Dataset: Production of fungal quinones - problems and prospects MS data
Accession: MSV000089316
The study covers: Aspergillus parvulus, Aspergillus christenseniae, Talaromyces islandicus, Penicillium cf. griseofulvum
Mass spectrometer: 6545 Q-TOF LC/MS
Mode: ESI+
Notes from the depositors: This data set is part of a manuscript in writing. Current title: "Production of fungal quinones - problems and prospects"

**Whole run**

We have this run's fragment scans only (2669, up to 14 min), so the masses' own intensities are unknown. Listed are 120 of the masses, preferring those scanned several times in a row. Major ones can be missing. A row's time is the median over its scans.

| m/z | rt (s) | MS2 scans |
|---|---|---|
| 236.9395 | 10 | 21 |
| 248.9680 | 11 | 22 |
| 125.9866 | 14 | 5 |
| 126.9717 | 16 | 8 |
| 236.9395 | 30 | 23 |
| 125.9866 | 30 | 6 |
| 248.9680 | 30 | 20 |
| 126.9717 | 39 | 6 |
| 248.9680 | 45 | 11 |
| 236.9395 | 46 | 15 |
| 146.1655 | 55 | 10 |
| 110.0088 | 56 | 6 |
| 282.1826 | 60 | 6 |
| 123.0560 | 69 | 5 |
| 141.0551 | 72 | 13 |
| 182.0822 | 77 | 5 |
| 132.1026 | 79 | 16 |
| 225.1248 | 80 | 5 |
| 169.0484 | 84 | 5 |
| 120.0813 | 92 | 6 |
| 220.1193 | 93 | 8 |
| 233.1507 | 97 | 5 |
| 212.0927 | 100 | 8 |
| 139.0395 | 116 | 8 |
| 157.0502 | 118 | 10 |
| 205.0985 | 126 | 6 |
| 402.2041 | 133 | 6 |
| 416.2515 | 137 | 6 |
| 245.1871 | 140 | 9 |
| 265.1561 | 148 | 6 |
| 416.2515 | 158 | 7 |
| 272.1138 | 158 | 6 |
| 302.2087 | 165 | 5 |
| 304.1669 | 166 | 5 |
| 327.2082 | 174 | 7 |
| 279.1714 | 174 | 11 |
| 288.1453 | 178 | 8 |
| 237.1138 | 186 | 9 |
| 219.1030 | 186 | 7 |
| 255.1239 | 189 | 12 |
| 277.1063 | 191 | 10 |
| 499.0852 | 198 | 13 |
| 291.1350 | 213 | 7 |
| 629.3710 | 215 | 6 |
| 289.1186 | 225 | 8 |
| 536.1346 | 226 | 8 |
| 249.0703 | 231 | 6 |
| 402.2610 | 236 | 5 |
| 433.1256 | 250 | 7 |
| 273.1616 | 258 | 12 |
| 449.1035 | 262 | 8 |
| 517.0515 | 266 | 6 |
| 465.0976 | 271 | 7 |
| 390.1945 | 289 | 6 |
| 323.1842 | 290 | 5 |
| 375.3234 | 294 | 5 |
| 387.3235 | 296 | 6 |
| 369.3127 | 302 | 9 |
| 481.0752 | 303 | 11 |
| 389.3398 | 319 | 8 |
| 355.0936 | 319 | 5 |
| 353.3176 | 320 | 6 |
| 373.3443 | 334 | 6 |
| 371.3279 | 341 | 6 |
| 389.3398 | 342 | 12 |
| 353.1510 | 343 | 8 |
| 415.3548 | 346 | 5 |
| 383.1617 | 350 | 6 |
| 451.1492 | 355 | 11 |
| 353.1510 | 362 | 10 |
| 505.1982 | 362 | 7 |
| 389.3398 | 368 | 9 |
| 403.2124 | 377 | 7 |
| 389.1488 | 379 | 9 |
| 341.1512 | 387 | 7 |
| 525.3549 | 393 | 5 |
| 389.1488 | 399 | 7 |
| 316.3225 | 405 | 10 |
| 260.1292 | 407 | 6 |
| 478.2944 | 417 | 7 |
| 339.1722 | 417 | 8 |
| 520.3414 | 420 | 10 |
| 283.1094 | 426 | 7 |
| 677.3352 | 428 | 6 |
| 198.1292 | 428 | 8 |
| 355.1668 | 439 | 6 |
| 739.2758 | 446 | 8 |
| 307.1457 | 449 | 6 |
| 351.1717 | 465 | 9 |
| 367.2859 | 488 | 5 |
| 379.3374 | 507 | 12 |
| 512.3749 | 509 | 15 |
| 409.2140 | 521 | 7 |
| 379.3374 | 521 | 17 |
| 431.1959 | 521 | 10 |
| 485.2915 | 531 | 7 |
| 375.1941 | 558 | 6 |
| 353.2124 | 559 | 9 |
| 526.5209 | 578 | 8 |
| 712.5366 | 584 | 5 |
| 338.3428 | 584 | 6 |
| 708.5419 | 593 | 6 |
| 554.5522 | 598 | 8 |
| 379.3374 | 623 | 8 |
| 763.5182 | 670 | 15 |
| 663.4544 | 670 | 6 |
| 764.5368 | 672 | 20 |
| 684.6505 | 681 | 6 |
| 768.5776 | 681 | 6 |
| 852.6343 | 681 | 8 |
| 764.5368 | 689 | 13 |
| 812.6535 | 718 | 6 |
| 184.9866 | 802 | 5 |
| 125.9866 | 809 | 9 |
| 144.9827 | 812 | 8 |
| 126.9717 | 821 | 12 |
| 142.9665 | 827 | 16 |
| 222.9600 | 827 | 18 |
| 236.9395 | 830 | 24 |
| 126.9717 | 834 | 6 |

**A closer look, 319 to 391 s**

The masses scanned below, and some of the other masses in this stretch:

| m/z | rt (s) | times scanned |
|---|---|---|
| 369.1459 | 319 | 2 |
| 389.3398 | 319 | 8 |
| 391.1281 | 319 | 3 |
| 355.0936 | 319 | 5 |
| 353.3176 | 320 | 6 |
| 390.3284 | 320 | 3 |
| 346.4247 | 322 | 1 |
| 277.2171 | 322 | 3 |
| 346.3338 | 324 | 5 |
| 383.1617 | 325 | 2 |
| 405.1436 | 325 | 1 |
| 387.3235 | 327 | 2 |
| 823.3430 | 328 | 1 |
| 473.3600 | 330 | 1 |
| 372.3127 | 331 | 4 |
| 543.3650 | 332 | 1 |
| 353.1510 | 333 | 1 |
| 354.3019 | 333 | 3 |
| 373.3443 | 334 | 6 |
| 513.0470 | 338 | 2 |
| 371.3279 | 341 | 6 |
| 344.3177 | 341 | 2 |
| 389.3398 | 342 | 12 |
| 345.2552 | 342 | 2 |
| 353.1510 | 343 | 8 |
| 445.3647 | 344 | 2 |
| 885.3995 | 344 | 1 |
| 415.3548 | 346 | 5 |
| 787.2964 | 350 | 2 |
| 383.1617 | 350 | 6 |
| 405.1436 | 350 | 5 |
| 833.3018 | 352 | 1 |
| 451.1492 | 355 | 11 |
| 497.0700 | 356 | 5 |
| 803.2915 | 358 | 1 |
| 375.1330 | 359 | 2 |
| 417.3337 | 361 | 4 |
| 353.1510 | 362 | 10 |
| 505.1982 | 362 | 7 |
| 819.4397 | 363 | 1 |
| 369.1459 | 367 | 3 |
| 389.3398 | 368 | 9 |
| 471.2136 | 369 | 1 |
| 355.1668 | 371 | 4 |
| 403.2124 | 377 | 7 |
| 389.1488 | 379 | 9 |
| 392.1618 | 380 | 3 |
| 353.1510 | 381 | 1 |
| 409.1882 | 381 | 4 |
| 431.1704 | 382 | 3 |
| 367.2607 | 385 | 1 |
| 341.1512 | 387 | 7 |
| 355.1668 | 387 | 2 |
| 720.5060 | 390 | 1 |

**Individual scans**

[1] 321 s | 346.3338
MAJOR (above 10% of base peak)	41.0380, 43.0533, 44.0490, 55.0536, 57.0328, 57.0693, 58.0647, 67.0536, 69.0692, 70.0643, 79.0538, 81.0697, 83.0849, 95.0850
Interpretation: Likely formula C20H43NO3 ([M+H]+, ion C20H44NO3+). (p = 0.98).
Annotated peaks:
- 41.0380 C3H5+
- 43.0533 C3H7+
- 44.0490 C2H6N+
- 55.0536 C4H7+
- 57.0328 C3H5O+
- 57.0693 C4H9+
- 58.0647 C3H8N+
- 67.0536 C5H7+
- 69.0692 C5H9+
- 70.0643 C4H8N+
- 79.0538 C6H7+
- 81.0697 C6H9+
- 83.0849 C6H11+
- 95.0850 C7H11+

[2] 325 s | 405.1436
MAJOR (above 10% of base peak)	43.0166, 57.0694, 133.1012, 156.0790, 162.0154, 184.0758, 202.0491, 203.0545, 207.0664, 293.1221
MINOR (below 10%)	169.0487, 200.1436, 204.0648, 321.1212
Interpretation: Low-mass fragments fit 133.1012 C10H13+, 57.0694 C4H9+, 43.0166 C2H3O+. Candidate ion formulas, none certain: C21H22N2NaO5+ 0.48.

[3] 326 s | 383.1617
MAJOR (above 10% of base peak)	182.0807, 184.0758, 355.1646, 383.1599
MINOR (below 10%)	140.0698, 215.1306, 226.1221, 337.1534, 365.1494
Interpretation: Ion C21H23N2O5+; neutral C21H22N2O5, RDBE 12; structure open.
Annotated peaks:
- 140.0698 C7H10NO2+
- 182.0807 C9H12NO3+
- 184.0758 C12H10NO+
- 226.1221 C15H16NO+
- 337.1534 C20H21N2O3+
- 355.1646 C20H23N2O4+
- 365.1494 C21H21N2O4+
- 383.1599 C21H23N2O5+ precursor

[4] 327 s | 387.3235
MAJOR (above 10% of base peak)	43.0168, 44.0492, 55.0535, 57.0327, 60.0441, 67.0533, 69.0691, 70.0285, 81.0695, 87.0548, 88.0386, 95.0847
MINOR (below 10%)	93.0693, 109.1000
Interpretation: Tentative composition C21H43N2O4+. (p = 0.53).
Annotated peaks:
- 43.0168 C2H3O+
- 44.0492 C2H6N+
- 55.0535 C4H7+
- 57.0327 C3H5O+
- 60.0441 C2H6NO+
- 67.0533 C5H7+
- 69.0691 C5H9+
- 70.0285 C3H4NO+
- 81.0695 C6H9+
- 87.0548 C3H7N2O+
- 88.0386 C3H6NO2+
- 93.0693 C7H9+
- 95.0847 C7H11+
- 109.1000 C8H13+

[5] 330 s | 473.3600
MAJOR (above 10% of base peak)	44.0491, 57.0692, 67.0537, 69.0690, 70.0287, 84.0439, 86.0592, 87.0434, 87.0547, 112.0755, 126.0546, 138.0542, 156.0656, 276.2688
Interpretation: Tentative composition C25H49N2O6+. (p = 0.70).
Annotated peaks:
- 44.0491 C2H6N+
- 57.0692 C4H9+
- 67.0537 C5H7+
- 69.0690 C5H9+
- 70.0287 C3H4NO+
- 84.0439 C4H6NO+
- 86.0592 C4H8NO+
- 87.0434 C4H7O2+
- 87.0547 C3H7N2O+
- 112.0755 C6H10NO+
- 126.0546 C6H8NO2+
- 138.0542 C7H8NO2+
- 156.0656 C7H10NO3+
- 276.2688 C19H34N+

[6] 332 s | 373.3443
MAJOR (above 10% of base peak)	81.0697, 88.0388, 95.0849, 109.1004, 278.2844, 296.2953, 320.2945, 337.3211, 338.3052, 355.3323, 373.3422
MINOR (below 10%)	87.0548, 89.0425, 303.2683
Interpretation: Likely formula C21H44N2O3 ([M+H]+, ion C21H45N2O3+). (p = 0.93). Likely class: Fatty Acyls.
Annotated peaks:
- 81.0697 C6H9+
- 87.0548 C3H7N2O+
- 88.0388 C3H6NO2+
- 95.0849 C7H11+
- 109.1004 C8H13+
- 278.2844 C19H36N+
- 296.2953 C19H38NO+
- 320.2945 C21H38NO+
- 337.3211 C21H41N2O+
- 338.3052 C21H40NO2+
- 355.3323 C21H43N2O2+
- 373.3422 C21H45N2O3+ precursor

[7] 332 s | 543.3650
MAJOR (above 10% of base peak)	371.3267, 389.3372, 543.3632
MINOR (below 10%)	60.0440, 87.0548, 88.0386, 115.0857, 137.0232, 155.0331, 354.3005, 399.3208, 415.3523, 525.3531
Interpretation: Candidate ion formulas, none certain: C28H51N2O8+ 0.56. If right, neutral C28H50N2O8, [M+H]+. Assuming C28H51N2O8+: peaks explained: 525.3531 C28H49N2O7+, 415.3523 C23H47N2O4+, 399.3208 C22H43N2O4+, 389.3372 C21H45N2O4+, 371.3267 C21H43N2O3+, 354.3005 C21H40NO3+, 115.0857 C5H11N2O+, 88.0386 C3H6NO2+, 87.0548 C3H7N2O+.

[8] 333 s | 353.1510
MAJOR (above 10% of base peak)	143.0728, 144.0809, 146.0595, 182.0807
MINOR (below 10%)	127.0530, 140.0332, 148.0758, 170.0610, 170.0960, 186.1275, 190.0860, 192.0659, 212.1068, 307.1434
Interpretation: Likely formula C20H20N2O4 ([M+H]+, ion C20H21N2O4+). (p = 0.94).
Annotated peaks:
- 127.0530 C10H7+
- 140.0332 C6H6NO3+
- 143.0728 C10H9N+•
- 144.0809 C10H10N+
- 146.0595 C9H8NO+
- 148.0758 C9H10NO+
- 170.0960 C12H12N+
- 182.0807 C9H12NO3+
- 186.1275 C13H16N+
- 190.0860 C11H12NO2+
- 192.0659 C10H10NO3+
- 212.1068 C14H14NO+
- 307.1434 C19H19N2O2+

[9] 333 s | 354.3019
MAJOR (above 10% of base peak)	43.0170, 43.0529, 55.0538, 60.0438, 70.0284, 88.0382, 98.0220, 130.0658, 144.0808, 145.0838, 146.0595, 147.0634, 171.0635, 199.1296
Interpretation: Tentative composition C21H40NO3+. (p = 0.55).
Annotated peaks:
- 43.0170 C2H3O+
- 55.0538 C4H7+
- 60.0438 C2H6NO+
- 70.0284 C3H4NO+
- 88.0382 C3H6NO2+
- 130.0658 C9H8N+
- 144.0808 C10H10N+

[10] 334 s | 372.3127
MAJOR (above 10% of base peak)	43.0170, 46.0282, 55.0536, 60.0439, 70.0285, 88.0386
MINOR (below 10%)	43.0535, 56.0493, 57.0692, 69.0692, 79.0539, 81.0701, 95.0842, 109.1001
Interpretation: Composition C21H42NO4+; not identified further. (p = 0.99).
Annotated peaks:
- 43.0170 C2H3O+
- 43.0535 C3H7+
- 46.0282 CH4NO+
- 55.0536 C4H7+
- 56.0493 C3H6N+
- 60.0439 C2H6NO+
- 69.0692 C5H9+
- 70.0285 C3H4NO+
- 79.0539 C6H7+
- 81.0701 C6H9+
- 88.0386 C3H6NO2+
- 95.0842 C7H11+
- 109.1001 C8H13+

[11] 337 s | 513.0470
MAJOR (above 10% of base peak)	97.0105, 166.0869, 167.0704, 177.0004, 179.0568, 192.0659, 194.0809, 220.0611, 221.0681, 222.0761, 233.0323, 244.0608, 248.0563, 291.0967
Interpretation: Low-mass fragments fit 166.0869 C9H12NO2+.

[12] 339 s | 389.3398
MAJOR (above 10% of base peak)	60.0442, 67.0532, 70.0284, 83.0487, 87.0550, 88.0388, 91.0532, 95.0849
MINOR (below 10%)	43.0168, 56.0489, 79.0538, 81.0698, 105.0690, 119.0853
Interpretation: Likely formula C21H44N2O4 ([M+H]+, ion C21H45N2O4+). (p = 0.90).
Annotated peaks:
- 43.0168 C2H3O+
- 56.0489 C3H6N+
- 60.0442 C2H6NO+
- 67.0532 C5H7+
- 70.0284 C3H4NO+
- 79.0538 C6H7+
- 81.0698 C6H9+
- 83.0487 C5H7O+
- 87.0550 C3H7N2O+
- 88.0388 C3H6NO2+
- 91.0532 C7H7+
- 95.0849 C7H11+
- 105.0690 C8H9+
- 119.0853 C9H11+

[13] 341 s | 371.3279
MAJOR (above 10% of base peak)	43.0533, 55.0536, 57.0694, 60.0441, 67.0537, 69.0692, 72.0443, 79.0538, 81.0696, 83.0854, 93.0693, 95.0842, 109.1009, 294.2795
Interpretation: Composition C21H43N2O3+; not identified further. This scan alone may not settle the call. (p = 0.98).
Annotated peaks:
- 43.0533 C3H7+
- 55.0536 C4H7+
- 57.0694 C4H9+
- 60.0441 C2H6NO+
- 67.0537 C5H7+
- 69.0692 C5H9+
- 72.0443 C3H6NO+
- 79.0538 C6H7+
- 81.0696 C6H9+
- 83.0854 C6H11+
- 93.0693 C7H9+
- 95.0842 C7H11+
- 109.1009 C8H13+
- 294.2795 C19H36NO+

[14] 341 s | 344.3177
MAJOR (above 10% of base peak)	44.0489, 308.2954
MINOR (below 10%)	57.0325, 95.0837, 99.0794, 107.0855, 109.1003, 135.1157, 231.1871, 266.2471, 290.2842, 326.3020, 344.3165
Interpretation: Likely formula C20H41NO3 ([M+H]+, ion C20H42NO3+). (p = 0.98).
Annotated peaks:
- 44.0489 C2H6N+
- 57.0325 C3H5O+
- 109.1003 C8H13+
- 135.1157 C10H15+
- 290.2842 C20H36N+
- 308.2954 C20H38NO+
- 344.3165 C20H42NO3+ precursor
Ranked candidates for C20H41NO3 [M+H]+:
- 12-hydroxy-N-(2-hydroxyethyl)octadecanamide, CCCCCCC(O)CCCCCCCCCCC(=O)NCCO, p=0.18
- CCCCCCCCCCCCCCCCNC(C(=O)O)C(C)O, p=0.11
- 2-aminoethyl 12-hydroxyoctadecanoate, CCCCCCC(O)CCCCCCCCCCC(=O)OCCN, p=0.04
- other, p=0.67

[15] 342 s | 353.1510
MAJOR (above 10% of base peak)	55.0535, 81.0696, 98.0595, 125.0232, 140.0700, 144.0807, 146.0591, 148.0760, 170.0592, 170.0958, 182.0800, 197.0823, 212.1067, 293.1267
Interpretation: Likely formula C20H20N2O4 ([M+H]+, ion C20H21N2O4+). This scan alone may not settle the call. (p = 0.89).
Annotated peaks:
- 55.0535 C4H7+
- 81.0696 C6H9+
- 98.0595 C5H8NO+
- 125.0232 C6H5O3+
- 140.0700 C7H10NO2+
- 144.0807 C10H10N+
- 146.0591 C9H8NO+
- 148.0760 C9H10NO+
- 170.0592 C11H8NO+
- 170.0958 C12H12N+
- 182.0800 C9H12NO3+
- 197.0823 C13H11NO+•
- 212.1067 C14H14NO+
- 293.1267 C18H17N2O2+

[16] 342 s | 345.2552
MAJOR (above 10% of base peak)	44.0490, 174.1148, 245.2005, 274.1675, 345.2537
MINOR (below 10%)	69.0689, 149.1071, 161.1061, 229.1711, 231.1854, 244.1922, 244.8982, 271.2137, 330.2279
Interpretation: Likely formula C21H32N2O2 ([M+H]+, ion C21H33N2O2+). (p = 0.73).
Annotated peaks:
- 44.0490 C2H6N+
- 69.0689 C5H9+
- 149.1071 C9H13N2+
- 161.1061 C10H13N2+
- 174.1148 C11H14N2+•
- 231.1854 C15H23N2+
- 244.1922 C16H24N2+•
- 245.2005 C16H25N2+
- 274.1675 C16H22N2O2+•
- 330.2279 C20H30N2O2+•
- 345.2537 C21H33N2O2+ precursor

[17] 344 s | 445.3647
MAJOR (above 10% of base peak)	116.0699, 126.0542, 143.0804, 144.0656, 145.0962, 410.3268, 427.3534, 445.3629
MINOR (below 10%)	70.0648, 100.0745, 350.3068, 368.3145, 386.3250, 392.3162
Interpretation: Tentative composition C24H49N2O5+. (p = 0.58).
Annotated peaks:
- 70.0648 C4H8N+
- 100.0745 C5H10NO+
- 116.0699 C5H10NO2+
- 126.0542 C6H8NO2+
- 143.0804 C6H11N2O2+
- 144.0656 C6H10NO3+
- 145.0962 C6H13N2O2+
- 350.3068 C22H40NO2+
- 368.3145 C22H42NO3+
- 386.3250 C22H44NO4+
- 392.3162 C24H42NO3+
- 410.3268 C24H44NO4+
- 427.3534 C24H47N2O4+
- 445.3629 C24H49N2O5+ precursor

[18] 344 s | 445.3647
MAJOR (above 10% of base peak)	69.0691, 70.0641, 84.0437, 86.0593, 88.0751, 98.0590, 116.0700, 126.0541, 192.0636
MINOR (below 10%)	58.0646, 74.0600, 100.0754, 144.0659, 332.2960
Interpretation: Candidate ion formulas, none certain: C24H49N2O5+ 0.60. Assuming C24H49N2O5+: peaks explained: 332.2960 C22H38NO+, 144.0659 C6H10NO3+, 126.0541 C6H8NO2+, 116.0700 C5H10NO2+, 100.0754 C5H10NO+, 98.0590 C5H8NO+, 88.0751 C4H10NO+, 86.0593 C4H8NO+, 84.0437 C4H6NO+, 74.0600 C3H8NO+, 70.0641 C4H8N+, 69.0691 C5H9+, 58.0646 C3H8N+.

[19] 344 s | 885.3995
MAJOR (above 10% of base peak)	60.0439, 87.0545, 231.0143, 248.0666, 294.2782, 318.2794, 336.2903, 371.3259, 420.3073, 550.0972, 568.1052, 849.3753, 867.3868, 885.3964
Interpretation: Precursor loses H2O to 867.3868, 2 H2O to 849.3753. Low-mass fragments fit 87.0545 C3H7N2O+, 60.0439 C2H6NO+.

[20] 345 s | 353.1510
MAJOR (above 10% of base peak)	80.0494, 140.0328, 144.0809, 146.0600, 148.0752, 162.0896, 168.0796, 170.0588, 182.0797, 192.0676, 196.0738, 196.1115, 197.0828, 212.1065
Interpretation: Likely formula C20H20N2O4 ([M+H]+, ion C20H21N2O4+). (p = 0.88).
Annotated peaks:
- 80.0494 C5H6N+
- 140.0328 C6H6NO3+
- 144.0809 C10H10N+
- 146.0600 C9H8NO+
- 148.0752 C9H10NO+
- 168.0796 C12H10N+
- 170.0588 C11H8NO+
- 182.0797 C9H12NO3+
- 192.0676 C13H8N2+•
- 196.0738 C10H12O4+•
- 196.1115 C14H14N+
- 197.0828 C13H11NO+•
- 212.1065 C14H14NO+

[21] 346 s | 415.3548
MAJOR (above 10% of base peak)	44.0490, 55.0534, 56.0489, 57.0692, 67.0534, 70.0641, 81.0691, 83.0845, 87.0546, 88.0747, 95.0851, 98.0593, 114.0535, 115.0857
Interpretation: Likely formula C23H46N2O4 ([M+H]+, ion C23H47N2O4+). This scan alone may not settle the call. (p = 0.90).
Annotated peaks:
- 44.0490 C2H6N+
- 55.0534 C4H7+
- 56.0489 C3H6N+
- 57.0692 C4H9+
- 67.0534 C5H7+
- 70.0641 C4H8N+
- 81.0691 C6H9+
- 83.0845 C6H11+
- 87.0546 C3H7N2O+
- 88.0747 C4H10NO+
- 95.0851 C7H11+
- 98.0593 C5H8NO+
- 114.0535 C5H8NO2+
- 115.0857 C5H11N2O+

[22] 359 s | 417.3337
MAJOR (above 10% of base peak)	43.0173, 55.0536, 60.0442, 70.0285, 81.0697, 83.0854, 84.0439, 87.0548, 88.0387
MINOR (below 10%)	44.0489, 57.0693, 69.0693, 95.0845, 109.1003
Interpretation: Likely formula C22H44N2O5 ([M+H]+, ion C22H45N2O5+). (p = 0.97).
Annotated peaks:
- 43.0173 C2H3O+
- 44.0489 C2H6N+
- 55.0536 C4H7+
- 57.0693 C4H9+
- 60.0442 C2H6NO+
- 69.0693 C5H9+
- 70.0285 C3H4NO+
- 81.0697 C6H9+
- 83.0854 C6H11+
- 84.0439 C4H6NO+
- 87.0548 C3H7N2O+
- 88.0387 C3H6NO2+
- 95.0845 C7H11+
- 109.1003 C8H13+
Ranked candidates for C22H44N2O5 [M+H]+:
- CCCCCCCCCCCCCCCC(O)C(CO)NC(=O)C(N)CC(=O)O (in silico), p=0.12
- other, p=0.88

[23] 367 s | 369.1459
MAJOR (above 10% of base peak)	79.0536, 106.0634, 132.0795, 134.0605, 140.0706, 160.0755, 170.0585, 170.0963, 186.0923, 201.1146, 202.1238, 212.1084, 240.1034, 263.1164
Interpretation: Likely formula C20H20N2O5 ([M+H]+, ion C20H21N2O5+). (p = 0.76).
Annotated peaks:
- 79.0536 C6H7+
- 132.0795 C9H10N+
- 134.0605 C8H8NO+
- 140.0706 C7H10NO2+
- 160.0755 C10H10NO+
- 170.0585 C11H8NO+
- 170.0963 C12H12N+
- 201.1146 C13H15NO+•
- 263.1164 C17H15N2O+

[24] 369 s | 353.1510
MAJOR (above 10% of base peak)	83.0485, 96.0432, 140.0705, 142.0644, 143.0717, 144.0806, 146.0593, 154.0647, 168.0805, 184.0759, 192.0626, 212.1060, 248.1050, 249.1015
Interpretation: Tentative composition C20H21N2O4+. (p = 0.55).
Annotated peaks:
- 83.0485 C5H7O+
- 96.0432 C5H6NO+
- 140.0705 C7H10NO2+
- 142.0644 C10H8N+
- 143.0717 C10H9N+•
- 144.0806 C10H10N+
- 146.0593 C9H8NO+
- 154.0647 C11H8N+
- 168.0805 C12H10N+
- 184.0759 C12H10NO+
- 212.1060 C14H14NO+
- 248.1050 C17H14NO+
- 249.1015 C16H13N2O+

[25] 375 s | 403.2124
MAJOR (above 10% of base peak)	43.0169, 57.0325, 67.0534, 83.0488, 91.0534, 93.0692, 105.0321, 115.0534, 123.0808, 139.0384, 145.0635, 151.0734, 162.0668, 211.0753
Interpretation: [M+H]+ of C23H30O6; probably Citreoviridin, COc1cc(=O)oc(C=CC=CC=CC(C)=CC2(C)OC(C)C(C)(O)C2O)c1C or a near isomer. (p = 0.88).
Annotated peaks:
- 43.0169 C2H3O+
- 57.0325 C3H5O+
- 67.0534 C5H7+
- 83.0488 C5H7O+
- 91.0534 C7H7+
- 93.0692 C7H9+
- 105.0321 C7H5O+
- 115.0534 C9H7+
- 123.0808 C8H11O+
- 139.0384 C7H7O3+
- 145.0635 C10H9O+
- 162.0668 C10H10O2+•
- 211.0753 C14H11O2+
Ranked candidates for C23H30O6 [M+H]+:
- Citreoviridin, COc1cc(=O)oc(C=CC=CC=CC(C)=CC2(C)OC(C)C(C)(O)C2O)c1C, p=0.48
- Citreoviridin 1b, COc1cc(C=CC=CC=CC(C)=CC2(C)OC(C)C(C)(O)C2O)oc(=O)c1C, p=0.24
- COc1cc(=O)oc(C2(C)OC2C(C)=CC(C)=CC2(C)OC(C)C3(C)OC23)c1C, p=0.08
- other, p=0.20

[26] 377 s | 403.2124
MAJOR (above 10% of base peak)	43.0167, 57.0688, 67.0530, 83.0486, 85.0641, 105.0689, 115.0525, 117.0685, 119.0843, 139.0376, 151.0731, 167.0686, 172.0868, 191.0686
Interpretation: Citreoviridin, COc1cc(=O)oc(C=CC=CC=CC(C)=CC2(C)OC(C)C(C)(O)C2O)c1C or a close isomer (C23H30O6, [M+H]+). (p = 0.93).
Annotated peaks:
- 43.0167 C2H3O+
- 57.0688 C4H9+
- 67.0530 C5H7+
- 83.0486 C5H7O+
- 85.0641 C5H9O+
- 105.0689 C8H9+
- 117.0685 C9H9+
- 119.0843 C9H11+
- 139.0376 C7H7O3+
- 172.0868 C12H12O+•
- 191.0686 C11H11O3+
Ranked candidates for C23H30O6 [M+H]+:
- Citreoviridin, COc1cc(=O)oc(C=CC=CC=CC(C)=CC2(C)OC(C)C(C)(O)C2O)c1C, p=0.48
- Citreoviridin 1b, COc1cc(C=CC=CC=CC(C)=CC2(C)OC(C)C(C)(O)C2O)oc(=O)c1C, p=0.14
- COc1cc(=O)oc(C2(C)OC2C(C)=CC(C)=CC2(C)OC(C)C3(C)OC23)c1C, p=0.06
- other, p=0.32

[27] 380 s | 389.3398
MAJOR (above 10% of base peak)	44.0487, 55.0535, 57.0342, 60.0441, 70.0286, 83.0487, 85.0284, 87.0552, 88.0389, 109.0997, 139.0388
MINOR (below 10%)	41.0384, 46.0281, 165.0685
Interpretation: Likely formula C21H44N2O4 ([M+H]+, ion C21H45N2O4+). (p = 0.88).
Annotated peaks:
- 41.0384 C3H5+
- 44.0487 C2H6N+
- 46.0281 CH4NO+
- 55.0535 C4H7+
- 57.0342 C3H5O+
- 60.0441 C2H6NO+
- 70.0286 C3H4NO+
- 83.0487 C5H7O+
- 85.0284 C4H5O2+
- 87.0552 C3H7N2O+
- 88.0389 C3H6NO2+
- 139.0388 C7H7O3+

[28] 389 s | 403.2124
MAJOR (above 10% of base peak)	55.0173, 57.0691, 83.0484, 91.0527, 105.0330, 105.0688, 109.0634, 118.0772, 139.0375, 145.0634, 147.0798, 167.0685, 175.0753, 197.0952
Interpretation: [M+H]+ of C23H30O6; probably Citreoviridin 1b, COc1cc(C=CC=CC=CC(C)=CC2(C)OC(C)C(C)(O)C2O)oc(=O)c1C or a near isomer. (p = 0.73).
Annotated peaks:
- 55.0173 C3H3O+
- 57.0691 C4H9+
- 83.0484 C5H7O+
- 105.0330 C7H5O+
- 105.0688 C8H9+
- 118.0772 C9H10+•
- 139.0375 C7H7O3+
- 145.0634 C10H9O+
- 147.0798 C10H11O+
- 175.0753 C11H11O2+
- 197.0952 C14H13O+
Ranked candidates for C23H30O6 [M+H]+:
- Citreoviridin 1b, COc1cc(C=CC=CC=CC(C)=CC2(C)OC(C)C(C)(O)C2O)oc(=O)c1C, p=0.25
- Citreoviridin, COc1cc(=O)oc(C=CC=CC=CC(C)=CC2(C)OC(C)C(C)(O)C2O)c1C, p=0.22
- COc1cc(=O)oc(C2(C)OC2C(C)=CC(C)=CC2(C)OC(C)C3(C)OC23)c1C, p=0.06
- other, p=0.47

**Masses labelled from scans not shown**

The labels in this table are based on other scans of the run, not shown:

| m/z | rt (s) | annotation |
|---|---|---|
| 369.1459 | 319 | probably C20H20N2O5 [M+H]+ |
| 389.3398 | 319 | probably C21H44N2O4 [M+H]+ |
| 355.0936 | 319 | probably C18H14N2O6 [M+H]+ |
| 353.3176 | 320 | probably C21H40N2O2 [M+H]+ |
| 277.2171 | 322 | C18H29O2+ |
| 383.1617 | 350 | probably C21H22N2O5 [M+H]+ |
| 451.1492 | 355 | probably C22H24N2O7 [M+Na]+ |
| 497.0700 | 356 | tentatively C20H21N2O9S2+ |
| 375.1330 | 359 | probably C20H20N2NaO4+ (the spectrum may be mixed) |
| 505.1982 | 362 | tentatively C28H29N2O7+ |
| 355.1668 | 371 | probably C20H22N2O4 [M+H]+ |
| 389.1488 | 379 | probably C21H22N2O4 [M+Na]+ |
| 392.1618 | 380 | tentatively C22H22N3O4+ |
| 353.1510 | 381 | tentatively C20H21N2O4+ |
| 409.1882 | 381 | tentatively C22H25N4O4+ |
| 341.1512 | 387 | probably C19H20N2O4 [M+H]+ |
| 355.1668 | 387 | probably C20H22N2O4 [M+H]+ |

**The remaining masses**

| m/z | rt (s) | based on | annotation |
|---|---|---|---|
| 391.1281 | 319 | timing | probably [M+Na]+ of the molecule that gives 369.1459 (C20H20N2O5) |
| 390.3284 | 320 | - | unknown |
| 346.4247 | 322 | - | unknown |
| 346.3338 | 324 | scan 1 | probably C20H43NO3 [M+H]+ |
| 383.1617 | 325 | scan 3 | C21H23N2O5+ |
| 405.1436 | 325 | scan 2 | unknown |
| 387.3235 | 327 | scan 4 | tentatively C21H43N2O4+ |
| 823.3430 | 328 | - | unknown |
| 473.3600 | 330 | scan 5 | tentatively C25H49N2O6+ |
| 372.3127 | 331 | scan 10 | C21H42NO4+ |
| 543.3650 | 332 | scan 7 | unknown |
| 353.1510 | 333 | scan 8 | probably C20H20N2O4 [M+H]+ |
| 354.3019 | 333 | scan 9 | tentatively C21H40NO3+ |
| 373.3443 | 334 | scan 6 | probably C21H44N2O3 [M+H]+ |
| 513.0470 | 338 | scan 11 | unknown |
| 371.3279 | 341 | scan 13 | probably C21H43N2O3+ |
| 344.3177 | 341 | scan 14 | probably C20H41NO3 [M+H]+ |
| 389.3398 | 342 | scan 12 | probably C21H44N2O4 [M+H]+ |
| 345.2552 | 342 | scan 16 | probably C21H32N2O2 [M+H]+ |
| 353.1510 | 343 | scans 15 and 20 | probably C20H20N2O4 [M+H]+ |
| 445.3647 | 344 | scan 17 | tentatively C24H49N2O5+ |
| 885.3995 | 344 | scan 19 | unknown |
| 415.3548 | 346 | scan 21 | probably C23H46N2O4 [M+H]+ |
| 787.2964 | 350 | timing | probably [2M+Na]+ of the molecule that gives 383.1617 (C21H22N2O5) |
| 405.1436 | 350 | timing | probably [M+Na]+ of the molecule that gives 383.1617 (C21H22N2O5) |
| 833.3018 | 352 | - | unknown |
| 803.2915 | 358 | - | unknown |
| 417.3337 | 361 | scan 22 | probably C22H44N2O5 [M+H]+ |
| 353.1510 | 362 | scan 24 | tentatively C20H21N2O4+ |
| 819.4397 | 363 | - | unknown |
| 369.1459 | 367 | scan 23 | probably C20H20N2O5 [M+H]+ |
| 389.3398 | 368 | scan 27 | probably C21H44N2O4 [M+H]+ |
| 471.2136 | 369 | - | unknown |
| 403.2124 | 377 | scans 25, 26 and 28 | likely Citreoviridin or an isomer, C23H30O6 [M+H]+ |
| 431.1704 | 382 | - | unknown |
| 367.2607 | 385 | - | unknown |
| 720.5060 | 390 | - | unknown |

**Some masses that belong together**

- At 319 s, 2 masses probably come from one molecule, C20H20N2O5: 369.1459 [M+H]+ and 391.1281 [M+Na]+.
- At 350 s, 3 masses probably come from one molecule, C21H22N2O5: 383.1617 [M+H]+, 405.1436 [M+Na]+ and 787.2964 [2M+Na]+.